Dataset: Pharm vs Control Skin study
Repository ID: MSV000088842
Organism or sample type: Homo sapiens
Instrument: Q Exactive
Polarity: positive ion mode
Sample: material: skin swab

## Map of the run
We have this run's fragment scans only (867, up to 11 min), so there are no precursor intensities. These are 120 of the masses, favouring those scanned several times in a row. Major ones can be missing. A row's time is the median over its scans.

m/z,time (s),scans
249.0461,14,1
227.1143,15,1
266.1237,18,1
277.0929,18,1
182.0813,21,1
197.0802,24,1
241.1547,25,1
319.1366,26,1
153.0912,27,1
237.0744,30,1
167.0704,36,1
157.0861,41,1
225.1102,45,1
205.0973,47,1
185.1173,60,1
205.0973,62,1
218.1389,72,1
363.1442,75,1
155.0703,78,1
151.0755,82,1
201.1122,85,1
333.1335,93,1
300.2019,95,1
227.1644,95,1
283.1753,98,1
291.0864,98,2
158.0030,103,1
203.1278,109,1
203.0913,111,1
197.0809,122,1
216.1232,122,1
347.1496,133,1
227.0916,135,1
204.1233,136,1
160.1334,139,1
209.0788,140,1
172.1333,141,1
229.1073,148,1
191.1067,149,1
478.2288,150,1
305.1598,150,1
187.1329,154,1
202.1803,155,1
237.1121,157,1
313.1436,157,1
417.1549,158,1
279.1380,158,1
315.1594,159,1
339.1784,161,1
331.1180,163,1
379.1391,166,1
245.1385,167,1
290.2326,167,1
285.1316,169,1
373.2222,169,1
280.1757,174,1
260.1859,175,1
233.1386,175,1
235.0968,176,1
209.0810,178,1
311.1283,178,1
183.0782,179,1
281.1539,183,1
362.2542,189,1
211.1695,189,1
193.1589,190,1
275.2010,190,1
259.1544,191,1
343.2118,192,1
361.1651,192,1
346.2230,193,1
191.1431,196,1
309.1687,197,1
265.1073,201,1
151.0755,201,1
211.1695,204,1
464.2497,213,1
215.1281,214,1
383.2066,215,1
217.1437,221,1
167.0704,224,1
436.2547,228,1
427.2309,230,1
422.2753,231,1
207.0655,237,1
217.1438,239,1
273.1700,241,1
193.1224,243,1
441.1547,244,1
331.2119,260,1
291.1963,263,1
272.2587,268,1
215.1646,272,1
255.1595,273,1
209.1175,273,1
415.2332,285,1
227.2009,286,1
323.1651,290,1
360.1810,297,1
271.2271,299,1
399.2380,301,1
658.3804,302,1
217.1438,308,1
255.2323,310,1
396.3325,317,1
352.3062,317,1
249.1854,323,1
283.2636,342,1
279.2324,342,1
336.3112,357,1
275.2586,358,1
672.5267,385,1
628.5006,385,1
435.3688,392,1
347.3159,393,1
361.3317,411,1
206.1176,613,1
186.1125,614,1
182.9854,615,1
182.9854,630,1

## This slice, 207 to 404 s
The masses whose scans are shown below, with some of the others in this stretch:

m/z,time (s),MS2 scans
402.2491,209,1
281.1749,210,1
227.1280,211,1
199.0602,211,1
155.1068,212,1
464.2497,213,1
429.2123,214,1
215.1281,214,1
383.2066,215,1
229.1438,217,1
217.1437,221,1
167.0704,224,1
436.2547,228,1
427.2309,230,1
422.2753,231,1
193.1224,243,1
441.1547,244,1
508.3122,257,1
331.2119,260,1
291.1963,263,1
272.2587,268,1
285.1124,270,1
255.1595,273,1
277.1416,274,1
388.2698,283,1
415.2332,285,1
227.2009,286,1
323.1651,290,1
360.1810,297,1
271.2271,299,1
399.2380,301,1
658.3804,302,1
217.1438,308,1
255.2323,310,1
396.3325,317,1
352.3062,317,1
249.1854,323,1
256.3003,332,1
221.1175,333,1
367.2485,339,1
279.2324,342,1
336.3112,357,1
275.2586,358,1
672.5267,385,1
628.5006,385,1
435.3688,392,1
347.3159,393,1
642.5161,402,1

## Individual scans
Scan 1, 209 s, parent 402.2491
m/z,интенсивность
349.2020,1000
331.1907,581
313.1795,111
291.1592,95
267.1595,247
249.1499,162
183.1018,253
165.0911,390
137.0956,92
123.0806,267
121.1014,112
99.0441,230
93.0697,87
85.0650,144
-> Ion C20H36NO7+, likely [M+NH4]+ of C20H32O7; structure open.
Peaks:
- m/z 85.0650 C5H9O+
- m/z 93.0697 C7H9+
- m/z 99.0441 C5H7O2+
- m/z 121.1014 C9H13+
- m/z 137.0956 C9H13O+
- m/z 165.0911 C10H13O2+
- m/z 183.1018 C10H15O3+
- m/z 267.1595 C15H23O4+
- m/z 291.1592 C17H23O4+
- m/z 313.1795 C20H25O3+
- m/z 331.1907 C20H27O4+
- m/z 349.2020 C20H29O5+

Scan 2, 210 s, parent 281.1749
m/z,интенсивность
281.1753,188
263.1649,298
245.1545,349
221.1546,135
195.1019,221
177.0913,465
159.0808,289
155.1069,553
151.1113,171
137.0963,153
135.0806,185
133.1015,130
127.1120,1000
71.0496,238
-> Composition C16H25O4+; not identified further.
Peaks:
- m/z 71.0496 C4H7O+
- m/z 127.1120 C8H15O+
- m/z 133.1015 C10H13+
- m/z 135.0806 C9H11O+
- m/z 137.0963 C9H13O+
- m/z 151.1113 C10H15O+
- m/z 155.1069 C9H15O2+
- m/z 177.0913 C11H13O2+
- m/z 195.1019 C11H15O3+
- m/z 221.1546 C14H21O2+
- m/z 245.1545 C16H21O2+
- m/z 263.1649 C16H23O3+
- m/z 281.1753 C16H25O4+ (precursor)

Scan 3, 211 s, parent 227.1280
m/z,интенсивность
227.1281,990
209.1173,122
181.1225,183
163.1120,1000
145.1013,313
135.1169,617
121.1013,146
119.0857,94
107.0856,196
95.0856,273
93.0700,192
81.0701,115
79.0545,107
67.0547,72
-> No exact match. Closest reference: Dodecanedioic acid, O=C(O)CCCCCCCCCCC(=O)O ([M+H]+ 231.1591), shifted by -4.0313 (-H4). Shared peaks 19, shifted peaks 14. Likely C12H18O4, observed as [M+H]+. The link is tentative.
Peaks:
- m/z 67.0547 C5H7+
- m/z 79.0545 C6H7+
- m/z 81.0701 C6H9+
- m/z 93.0700 C7H9+
- m/z 95.0856 C7H11+
- m/z 107.0856 C8H11+
- m/z 119.0857 C9H11+
- m/z 121.1013 C9H13+
- m/z 135.1169 C10H15+
- m/z 145.1013 C11H13+
- m/z 163.1120 C11H15O+
- m/z 181.1225 C11H17O2+
- m/z 209.1173 C12H17O3+
- m/z 227.1281 C12H19O4+ (precursor)

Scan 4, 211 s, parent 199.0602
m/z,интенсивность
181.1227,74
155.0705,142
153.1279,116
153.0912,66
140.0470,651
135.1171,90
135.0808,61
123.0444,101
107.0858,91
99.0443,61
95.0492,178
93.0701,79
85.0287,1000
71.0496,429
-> Ion C9H11O5+, likely [M+H]+ of C9H10O5; structure open.
Peaks:
- m/z 71.0496 C4H7O+
- m/z 85.0287 C4H5O2+
- m/z 93.0701 C7H9+
- m/z 95.0492 C6H7O+
- m/z 99.0443 C5H7O2+
- m/z 123.0444 C7H7O2+
- m/z 140.0470 C7H8O3+•
- m/z 155.0705 C8H11O3+
Chance of each structure for C9H10O5 [M+H]+:
- Syringic acid, COc1cc(C(=O)O)cc(OC)c1O 0.14
- 3-Hydroxy-4,5-dimethoxybenzoic acid, COc1cc(C(=O)O)cc(O)c1OC 0.05
- other 0.81

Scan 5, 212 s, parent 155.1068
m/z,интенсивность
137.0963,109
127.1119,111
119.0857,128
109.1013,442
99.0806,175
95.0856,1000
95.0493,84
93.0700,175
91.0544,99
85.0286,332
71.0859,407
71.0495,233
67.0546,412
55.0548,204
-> Composition C9H15O2+; not identified further.
Peaks:
- m/z 55.0548 C4H7+
- m/z 67.0546 C5H7+
- m/z 71.0495 C4H7O+
- m/z 71.0859 C5H11+
- m/z 85.0286 C4H5O2+
- m/z 91.0544 C7H7+
- m/z 93.0700 C7H9+
- m/z 95.0493 C6H7O+
- m/z 95.0856 C7H11+
- m/z 99.0806 C6H11O+
- m/z 109.1013 C8H13+
- m/z 119.0857 C9H11+
- m/z 127.1119 C8H15O+
- m/z 137.0963 C9H13O+

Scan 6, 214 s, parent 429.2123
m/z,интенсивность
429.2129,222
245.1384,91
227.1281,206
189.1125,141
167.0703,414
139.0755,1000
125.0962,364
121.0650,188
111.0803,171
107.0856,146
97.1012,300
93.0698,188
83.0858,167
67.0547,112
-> Composition C21H33O9+; not identified further.
Peaks:
- m/z 67.0547 C5H7+
- m/z 83.0858 C6H11+
- m/z 93.0698 C7H9+
- m/z 97.1012 C7H13+
- m/z 107.0856 C8H11+
- m/z 111.0803 C7H11O+
- m/z 121.0650 C8H9O+
- m/z 125.0962 C8H13O+
- m/z 139.0755 C8H11O2+
- m/z 167.0703 C9H11O3+
- m/z 189.1125 C9H17O4+
- m/z 227.1281 C12H19O4+
- m/z 245.1384 C12H21O5+
- m/z 429.2129 C21H33O9+ (precursor)

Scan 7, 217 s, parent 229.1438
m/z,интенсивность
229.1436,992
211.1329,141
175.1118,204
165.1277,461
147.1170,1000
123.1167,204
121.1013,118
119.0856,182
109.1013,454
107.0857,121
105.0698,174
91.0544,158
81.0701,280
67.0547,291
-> C12H20O4, [M+H]+: FA 12:2;O2 or an isomer (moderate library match).
Peaks:
- m/z 67.0547 C5H7+
- m/z 81.0701 C6H9+
- m/z 91.0544 C7H7+
- m/z 105.0698 C8H9+
- m/z 107.0857 C8H11+
- m/z 109.1013 C8H13+
- m/z 119.0856 C9H11+
- m/z 121.1013 C9H13+
- m/z 123.1167 C9H15+
- m/z 147.1170 C11H15+
- m/z 165.1277 C11H17O+
- m/z 175.1118 C12H15O+
- m/z 229.1436 C12H21O4+ (precursor)

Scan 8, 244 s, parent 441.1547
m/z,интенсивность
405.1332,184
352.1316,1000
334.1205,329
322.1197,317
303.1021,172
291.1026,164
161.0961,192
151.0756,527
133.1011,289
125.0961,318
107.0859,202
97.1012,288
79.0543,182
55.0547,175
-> Best ion formula, uncertain: C24H25O8+.
Peaks:
- m/z 55.0547 C4H7+
- m/z 79.0543 C6H7+
- m/z 97.1012 C7H13+
- m/z 107.0859 C8H11+
- m/z 125.0961 C8H13O+
- m/z 133.1011 C10H13+
- m/z 151.0756 C9H11O2+
- m/z 161.0961 C11H13O+
- m/z 291.1026 C19H15O3+
- m/z 303.1021 C20H15O3+
- m/z 322.1197 C20H18O4+•
- m/z 334.1205 C21H18O4+•
- m/z 352.1316 C21H20O5+•
- m/z 405.1332 C24H21O6+

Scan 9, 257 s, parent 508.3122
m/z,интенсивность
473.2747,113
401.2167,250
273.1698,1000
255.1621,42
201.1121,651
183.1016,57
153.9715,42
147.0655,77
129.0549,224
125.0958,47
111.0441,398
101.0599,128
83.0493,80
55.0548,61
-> Ion C24H46NO10+, likely [M+NH4]+ of C24H42O10; structure open.
Peaks:
- m/z 55.0548 C4H7+
- m/z 83.0493 C5H7O+
- m/z 101.0599 C5H9O2+
- m/z 111.0441 C6H7O2+
- m/z 125.0958 C8H13O+
- m/z 129.0549 C6H9O3+
- m/z 147.0655 C6H11O4+
- m/z 183.1016 C10H15O3+
- m/z 201.1121 C10H17O4+
- m/z 273.1698 C14H25O5+
- m/z 473.2747 C24H41O9+
Chance of each structure for C24H42O10 [M+NH4]+:
- O=C(CCCCC(=O)OCCCCOC(=O)CCCCC(=O)OCCCCO)OCCCCO 0.40
- other 0.60

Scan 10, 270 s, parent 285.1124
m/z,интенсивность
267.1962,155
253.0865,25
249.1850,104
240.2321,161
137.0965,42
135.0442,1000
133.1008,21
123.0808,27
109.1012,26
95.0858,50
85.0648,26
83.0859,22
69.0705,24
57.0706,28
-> Ion C17H17O4+, likely [M+H]+ of C17H16O4; structure open.
Peaks:
- m/z 95.0858 C7H11+
- m/z 135.0442 C8H7O2+
- m/z 137.0965 C9H13O+

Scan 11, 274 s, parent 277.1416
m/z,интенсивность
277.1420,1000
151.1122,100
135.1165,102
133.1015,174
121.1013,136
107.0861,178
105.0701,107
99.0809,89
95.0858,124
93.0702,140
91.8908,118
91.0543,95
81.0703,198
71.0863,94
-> Ion C14H22NaO4+, likely [M+Na]+ of C14H22O4; structure open. This ion alone may not settle the call.
Peaks:
- m/z 71.0863 C5H11+
- m/z 81.0703 C6H9+
- m/z 91.0543 C7H7+
- m/z 93.0702 C7H9+
- m/z 95.0858 C7H11+
- m/z 99.0809 C6H11O+
- m/z 105.0701 C8H9+
- m/z 107.0861 C8H11+
- m/z 121.1013 C9H13+
- m/z 133.1015 C10H13+
- m/z 135.1165 C10H15+
- m/z 151.1122 C10H15O+
- m/z 277.1420 C14H22NaO4+ (precursor)

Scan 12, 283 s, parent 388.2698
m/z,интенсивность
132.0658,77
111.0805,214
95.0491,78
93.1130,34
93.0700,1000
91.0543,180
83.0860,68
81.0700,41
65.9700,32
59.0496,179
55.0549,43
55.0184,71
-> Composition C20H38NO6+; not identified further.
Peaks:
- m/z 55.0184 C3H3O+
- m/z 55.0549 C4H7+
- m/z 59.0496 C3H7O+
- m/z 81.0700 C6H9+
- m/z 83.0860 C6H11+
- m/z 91.0543 C7H7+
- m/z 93.0700 C7H9+
- m/z 95.0491 C6H7O+
- m/z 111.0805 C7H11O+

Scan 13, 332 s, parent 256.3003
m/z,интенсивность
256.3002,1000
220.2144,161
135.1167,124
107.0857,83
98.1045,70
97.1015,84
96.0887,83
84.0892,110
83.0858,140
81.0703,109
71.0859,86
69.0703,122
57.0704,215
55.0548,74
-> Composition C17H38N+; not identified further.

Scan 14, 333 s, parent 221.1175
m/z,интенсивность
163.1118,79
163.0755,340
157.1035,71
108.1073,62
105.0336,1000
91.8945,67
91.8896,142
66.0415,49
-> Ion C13H17O3+, likely [M+H]+ of C13H16O3; structure open.
Peaks:
- m/z 105.0336 C7H5O+
- m/z 163.0755 C10H11O2+
- m/z 163.1118 C11H15O+

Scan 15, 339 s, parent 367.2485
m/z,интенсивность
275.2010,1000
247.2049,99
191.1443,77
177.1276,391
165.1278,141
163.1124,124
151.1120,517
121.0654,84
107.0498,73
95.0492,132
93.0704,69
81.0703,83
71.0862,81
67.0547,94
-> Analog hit: FA 18:2;O3 | [M+H-H2O]+ | delta +56.0262 | +C3H4O. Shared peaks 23, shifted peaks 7. That gives C21H35O5+. Treat the relationship as a lead only.
Peaks:
- m/z 67.0547 C5H7+
- m/z 81.0703 C6H9+
- m/z 93.0704 C7H9+
- m/z 95.0492 C6H7O+
- m/z 151.1120 C10H15O+
- m/z 163.1124 C11H15O+
- m/z 165.1278 C11H17O+
- m/z 177.1276 C12H17O+
- m/z 275.2010 C18H27O2+

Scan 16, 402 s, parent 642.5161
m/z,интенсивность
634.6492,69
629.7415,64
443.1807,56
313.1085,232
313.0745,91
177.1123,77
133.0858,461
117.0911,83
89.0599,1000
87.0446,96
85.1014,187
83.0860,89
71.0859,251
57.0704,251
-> Ion C33H72NO10+, likely [M+NH4]+ of C33H68O10; structure open. Class: Organooxygen compounds.
Peaks:
- m/z 57.0704 C4H9+
- m/z 71.0859 C5H11+
- m/z 83.0860 C6H11+
- m/z 85.1014 C6H13+
- m/z 87.0446 C4H7O2+
- m/z 89.0599 C4H9O2+
- m/z 117.0911 C6H13O2+
- m/z 133.0858 C6H13O3+
- m/z 177.1123 C8H17O4+

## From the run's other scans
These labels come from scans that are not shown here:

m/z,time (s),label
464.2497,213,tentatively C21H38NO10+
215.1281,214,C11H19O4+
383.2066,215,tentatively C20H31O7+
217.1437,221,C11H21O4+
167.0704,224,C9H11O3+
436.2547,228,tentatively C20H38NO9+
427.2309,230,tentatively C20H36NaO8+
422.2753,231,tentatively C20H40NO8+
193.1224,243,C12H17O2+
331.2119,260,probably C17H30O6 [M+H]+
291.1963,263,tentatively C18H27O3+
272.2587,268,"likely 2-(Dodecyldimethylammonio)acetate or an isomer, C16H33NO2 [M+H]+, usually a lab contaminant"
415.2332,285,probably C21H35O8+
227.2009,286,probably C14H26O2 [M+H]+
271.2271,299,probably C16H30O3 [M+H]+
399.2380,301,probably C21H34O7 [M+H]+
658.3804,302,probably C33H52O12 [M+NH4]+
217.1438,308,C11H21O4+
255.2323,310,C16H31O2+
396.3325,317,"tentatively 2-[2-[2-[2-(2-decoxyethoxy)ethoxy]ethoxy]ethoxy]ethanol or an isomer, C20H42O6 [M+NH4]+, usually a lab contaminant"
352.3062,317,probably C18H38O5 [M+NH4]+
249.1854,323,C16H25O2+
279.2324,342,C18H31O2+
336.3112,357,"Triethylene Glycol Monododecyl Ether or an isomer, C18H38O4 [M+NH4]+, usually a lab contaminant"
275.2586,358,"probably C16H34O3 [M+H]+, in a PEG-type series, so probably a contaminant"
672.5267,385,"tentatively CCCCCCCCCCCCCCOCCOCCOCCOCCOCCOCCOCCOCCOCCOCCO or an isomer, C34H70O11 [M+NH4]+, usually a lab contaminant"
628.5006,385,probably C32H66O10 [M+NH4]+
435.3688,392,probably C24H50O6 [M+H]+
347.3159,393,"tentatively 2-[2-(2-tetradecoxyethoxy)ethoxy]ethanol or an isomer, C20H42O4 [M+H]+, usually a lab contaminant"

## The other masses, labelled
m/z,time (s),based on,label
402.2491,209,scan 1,probably C20H32O7 [M+NH4]+
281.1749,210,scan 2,C16H25O4+
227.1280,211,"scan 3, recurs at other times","probably C12H18O4 [M+H]+ (perhaps background, or a peak's tail)"
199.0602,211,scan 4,probably C9H10O5 [M+H]+
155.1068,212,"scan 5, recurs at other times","C9H15O2+ (perhaps background, or a peak's tail)"
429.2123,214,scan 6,C21H33O9+
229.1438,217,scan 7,"tentatively FA 12:2;O2 or an isomer, C12H20O4 [M+H]+"
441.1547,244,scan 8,tentatively C24H25O8+
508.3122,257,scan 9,probably C24H42O10 [M+NH4]+
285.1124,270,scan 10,probably C17H16O4 [M+H]+
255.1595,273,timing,probably [M+H]+ of the molecule that gives 277.1416 (C14H22O4)
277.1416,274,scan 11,probably C14H22O4 [M+Na]+
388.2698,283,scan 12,C20H38NO6+
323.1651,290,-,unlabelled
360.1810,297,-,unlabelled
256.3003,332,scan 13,probably C17H38N+
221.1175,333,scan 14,probably C13H16O3 [M+H]+
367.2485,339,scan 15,C21H35O5+
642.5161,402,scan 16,probably C33H68O10 [M+NH4]+

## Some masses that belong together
- At 274 s, 2 masses probably come from one molecule, C14H22O4: 277.1416 [M+Na]+ and 255.1595 [M+H]+.